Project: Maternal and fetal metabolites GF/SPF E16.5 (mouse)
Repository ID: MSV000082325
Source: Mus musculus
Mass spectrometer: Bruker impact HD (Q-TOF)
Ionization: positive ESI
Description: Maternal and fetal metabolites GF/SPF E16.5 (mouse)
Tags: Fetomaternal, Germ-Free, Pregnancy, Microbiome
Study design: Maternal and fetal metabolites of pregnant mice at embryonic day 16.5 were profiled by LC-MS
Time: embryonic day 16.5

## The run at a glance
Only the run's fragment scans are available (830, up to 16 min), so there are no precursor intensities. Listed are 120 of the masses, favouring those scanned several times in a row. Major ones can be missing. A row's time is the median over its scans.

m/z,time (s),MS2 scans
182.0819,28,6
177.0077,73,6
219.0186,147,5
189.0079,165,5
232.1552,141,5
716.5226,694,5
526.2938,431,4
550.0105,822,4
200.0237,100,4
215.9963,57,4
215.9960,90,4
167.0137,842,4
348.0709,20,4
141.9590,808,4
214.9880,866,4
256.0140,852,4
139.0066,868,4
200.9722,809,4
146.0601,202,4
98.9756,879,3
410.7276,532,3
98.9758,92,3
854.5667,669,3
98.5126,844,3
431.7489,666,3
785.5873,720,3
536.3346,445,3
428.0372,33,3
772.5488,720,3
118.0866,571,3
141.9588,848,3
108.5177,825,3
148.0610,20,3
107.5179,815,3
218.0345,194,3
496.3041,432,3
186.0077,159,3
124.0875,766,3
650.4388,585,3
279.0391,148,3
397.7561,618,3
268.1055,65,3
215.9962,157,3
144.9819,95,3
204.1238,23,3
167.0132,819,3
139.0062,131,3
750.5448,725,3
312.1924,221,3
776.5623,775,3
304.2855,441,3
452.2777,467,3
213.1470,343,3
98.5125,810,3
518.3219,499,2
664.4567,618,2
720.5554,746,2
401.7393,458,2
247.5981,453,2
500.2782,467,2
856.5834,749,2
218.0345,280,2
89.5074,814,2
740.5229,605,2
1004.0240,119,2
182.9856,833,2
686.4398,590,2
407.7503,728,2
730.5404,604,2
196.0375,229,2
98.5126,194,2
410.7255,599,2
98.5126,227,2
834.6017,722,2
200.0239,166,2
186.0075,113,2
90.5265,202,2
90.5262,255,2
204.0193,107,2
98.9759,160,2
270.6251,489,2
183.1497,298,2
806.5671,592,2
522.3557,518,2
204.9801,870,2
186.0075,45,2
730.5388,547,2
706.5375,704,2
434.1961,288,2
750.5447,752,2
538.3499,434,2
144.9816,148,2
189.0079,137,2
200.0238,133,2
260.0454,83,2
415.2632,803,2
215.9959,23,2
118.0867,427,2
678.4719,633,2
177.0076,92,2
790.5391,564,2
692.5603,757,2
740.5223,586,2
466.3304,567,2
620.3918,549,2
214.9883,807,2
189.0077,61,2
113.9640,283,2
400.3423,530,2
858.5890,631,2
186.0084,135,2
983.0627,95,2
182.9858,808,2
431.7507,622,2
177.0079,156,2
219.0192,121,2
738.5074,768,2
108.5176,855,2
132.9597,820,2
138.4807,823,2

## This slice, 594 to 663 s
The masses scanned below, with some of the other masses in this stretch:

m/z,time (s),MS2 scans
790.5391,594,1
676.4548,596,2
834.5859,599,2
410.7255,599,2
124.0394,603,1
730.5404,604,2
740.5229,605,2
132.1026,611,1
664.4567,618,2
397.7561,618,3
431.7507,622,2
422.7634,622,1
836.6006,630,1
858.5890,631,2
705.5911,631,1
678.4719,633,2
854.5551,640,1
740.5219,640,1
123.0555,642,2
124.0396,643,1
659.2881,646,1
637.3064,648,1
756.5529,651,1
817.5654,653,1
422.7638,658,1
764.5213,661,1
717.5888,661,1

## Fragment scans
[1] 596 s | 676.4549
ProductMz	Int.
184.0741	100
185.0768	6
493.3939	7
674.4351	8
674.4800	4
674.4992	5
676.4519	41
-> Likely formula C35H66NO9P ([M+H]+, ion C35H67NO9P+).

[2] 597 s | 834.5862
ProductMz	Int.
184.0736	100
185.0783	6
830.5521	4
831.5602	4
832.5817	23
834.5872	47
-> Likely the lipid PC 36:2;O3 (C44H84NO11P, [M+H]+).
Peak formulas, by exact mass: 184.0736: C5H15NO4P+ | 834.5872: C44H85NO11P+ (precursor)

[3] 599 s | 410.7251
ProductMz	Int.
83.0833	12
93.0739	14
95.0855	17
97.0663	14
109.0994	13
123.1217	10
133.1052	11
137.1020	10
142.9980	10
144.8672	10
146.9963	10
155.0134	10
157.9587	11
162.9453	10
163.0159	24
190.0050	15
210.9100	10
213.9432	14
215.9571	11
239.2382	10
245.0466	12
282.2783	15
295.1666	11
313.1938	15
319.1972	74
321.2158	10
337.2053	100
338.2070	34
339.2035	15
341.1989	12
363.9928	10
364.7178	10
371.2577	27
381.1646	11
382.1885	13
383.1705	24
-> Losses from the precursor: CH2O2 to 364.7178.

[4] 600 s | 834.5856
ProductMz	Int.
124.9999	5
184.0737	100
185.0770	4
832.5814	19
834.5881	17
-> Likely the lipid PC 36:2;O3 (C44H84NO11P, [M+H]+).
Peak formulas, by exact mass: 124.9999: C2H6O4P+ | 184.0737: C5H15NO4P+

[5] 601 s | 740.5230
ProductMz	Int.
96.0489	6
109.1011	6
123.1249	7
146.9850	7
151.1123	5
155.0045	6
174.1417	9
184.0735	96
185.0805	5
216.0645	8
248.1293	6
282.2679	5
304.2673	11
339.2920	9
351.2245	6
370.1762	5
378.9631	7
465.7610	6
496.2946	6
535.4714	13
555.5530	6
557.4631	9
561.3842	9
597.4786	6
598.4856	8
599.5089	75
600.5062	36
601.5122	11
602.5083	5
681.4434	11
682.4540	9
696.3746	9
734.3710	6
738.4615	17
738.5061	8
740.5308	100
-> No confident match or formula.

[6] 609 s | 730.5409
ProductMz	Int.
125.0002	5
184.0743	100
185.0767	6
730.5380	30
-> PC 32:2, C40H76NO8P, [M+H]+; phosphatidylcholine by its class-specific fragments. Only the total of carbons and double bonds is known.
Peak formulas, by exact mass: 125.0002: C2H6O4P+ | 730.5380: C40H77NO8P+ (precursor)

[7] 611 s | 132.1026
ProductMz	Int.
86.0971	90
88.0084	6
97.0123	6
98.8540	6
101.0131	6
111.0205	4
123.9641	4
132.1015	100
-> Likely formula C6H13NO2 ([M+H]+, ion C6H14NO2+).
Peak formulas, by exact mass: 86.0971: C5H12N+ loss of CH2O2 | 132.1015: C6H14NO2+ (precursor)
Chance of each structure for C6H13NO2 [M+H]+: Leucine, CC(C)CC(N)C(=O)O, p=6% | Isoleucine, CCC(C)C(N)C(=O)O, p=6% | Norleucine, CCCCC(N)C(=O)O, p=4% | none of these, p=84%

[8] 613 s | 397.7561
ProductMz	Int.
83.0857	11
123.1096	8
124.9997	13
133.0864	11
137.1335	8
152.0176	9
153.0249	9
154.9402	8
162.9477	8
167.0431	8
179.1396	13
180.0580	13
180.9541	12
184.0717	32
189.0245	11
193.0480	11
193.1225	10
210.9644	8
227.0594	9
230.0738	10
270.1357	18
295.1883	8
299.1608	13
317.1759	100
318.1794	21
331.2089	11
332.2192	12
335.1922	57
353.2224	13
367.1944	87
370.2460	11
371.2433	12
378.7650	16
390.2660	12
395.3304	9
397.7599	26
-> Unknown.

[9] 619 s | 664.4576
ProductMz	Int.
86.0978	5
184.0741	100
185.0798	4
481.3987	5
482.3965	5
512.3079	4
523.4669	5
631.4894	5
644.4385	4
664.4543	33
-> Likely formula C34H66NO9P ([M+H]+, ion C34H67NO9P+). A better scan would help confirm this.
Peak formulas, by exact mass: 481.3987: C26H58O5P+ loss of C8H9NO4 | 523.4669: C33H63O4+ loss of CH4NO5P | 664.4543: C34H67NO9P+ (precursor)

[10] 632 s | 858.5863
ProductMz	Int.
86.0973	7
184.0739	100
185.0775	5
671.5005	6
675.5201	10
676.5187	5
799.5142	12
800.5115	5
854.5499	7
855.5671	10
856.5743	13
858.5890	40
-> Losses from the precursor: C3H9N to 799.5142.

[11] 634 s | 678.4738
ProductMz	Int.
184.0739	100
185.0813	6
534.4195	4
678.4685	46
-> Likely formula C35H68NO9P ([M+H]+, ion C35H69NO9P+).
Peak formulas, by exact mass: 185.0813: C9H13O4+ | 678.4685: C35H69NO9P+ (precursor)

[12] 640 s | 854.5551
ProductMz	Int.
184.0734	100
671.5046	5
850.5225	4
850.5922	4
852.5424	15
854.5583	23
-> Likely the lipid PC 38:6;O3 (C46H80NO11P, [M+H]+).
Peak formulas, by exact mass: 184.0734: C5H15NO4P+ | 854.5583: C46H81NO11P+ (precursor)

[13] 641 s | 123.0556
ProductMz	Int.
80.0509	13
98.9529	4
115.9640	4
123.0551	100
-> Best ion formula, uncertain: C6H7N2O+. A better scan would help confirm this.

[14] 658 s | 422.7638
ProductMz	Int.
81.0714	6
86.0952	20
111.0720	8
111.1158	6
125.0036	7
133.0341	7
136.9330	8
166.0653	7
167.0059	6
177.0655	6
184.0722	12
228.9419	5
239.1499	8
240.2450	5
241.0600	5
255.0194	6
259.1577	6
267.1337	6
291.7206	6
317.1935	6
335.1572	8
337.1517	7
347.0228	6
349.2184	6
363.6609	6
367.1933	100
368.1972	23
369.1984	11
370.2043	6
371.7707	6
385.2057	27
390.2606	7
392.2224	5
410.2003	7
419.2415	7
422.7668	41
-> Unknown.

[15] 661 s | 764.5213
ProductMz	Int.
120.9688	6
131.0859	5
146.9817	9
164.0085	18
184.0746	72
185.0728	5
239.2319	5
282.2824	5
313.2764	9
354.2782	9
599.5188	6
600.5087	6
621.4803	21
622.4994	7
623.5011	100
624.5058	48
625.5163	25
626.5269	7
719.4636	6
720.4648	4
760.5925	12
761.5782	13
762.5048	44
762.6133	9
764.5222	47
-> Best ion formula, uncertain: C43H75NO8P+.
Peak formulas, by exact mass: 120.9688: C2H2O4P+ | 131.0859: C10H11+ | 623.5011: C41H67O4+ loss of C2H8NO4P | 625.5163: C41H69O4+ loss of C2H6NO4P | 719.4636: C41H68O8P+ loss of C2H7N | 764.5222: C43H75NO8P+ (precursor)

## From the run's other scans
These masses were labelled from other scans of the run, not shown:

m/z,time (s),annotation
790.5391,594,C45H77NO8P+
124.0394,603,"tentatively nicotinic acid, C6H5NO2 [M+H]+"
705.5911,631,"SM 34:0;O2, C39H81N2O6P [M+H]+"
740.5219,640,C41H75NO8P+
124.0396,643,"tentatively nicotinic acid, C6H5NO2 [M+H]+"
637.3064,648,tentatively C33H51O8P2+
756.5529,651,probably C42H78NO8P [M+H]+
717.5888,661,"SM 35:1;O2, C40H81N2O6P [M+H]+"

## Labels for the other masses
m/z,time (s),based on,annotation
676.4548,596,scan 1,probably C35H66NO9P [M+H]+
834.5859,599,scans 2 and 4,"likely PC 36:2;O3, C44H84NO11P [M+H]+"
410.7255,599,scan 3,unknown
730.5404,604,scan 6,"PC 32:2, C40H76NO8P [M+H]+"
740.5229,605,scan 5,unknown
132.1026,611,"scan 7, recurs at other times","probably C6H13NO2 [M+H]+ (perhaps background, or a peak's tail)"
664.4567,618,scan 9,probably C34H66NO9P [M+H]+
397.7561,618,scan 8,unknown
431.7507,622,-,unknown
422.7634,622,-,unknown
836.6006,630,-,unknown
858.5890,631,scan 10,unknown
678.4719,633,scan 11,probably C35H68NO9P [M+H]+
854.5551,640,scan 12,"likely PC 38:6;O3, C46H80NO11P [M+H]+"
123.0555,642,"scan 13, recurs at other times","tentatively C6H7N2O+ (perhaps background, or a peak's tail)"
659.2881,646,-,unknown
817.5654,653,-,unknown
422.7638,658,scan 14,unknown
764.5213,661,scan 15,tentatively C43H75NO8P+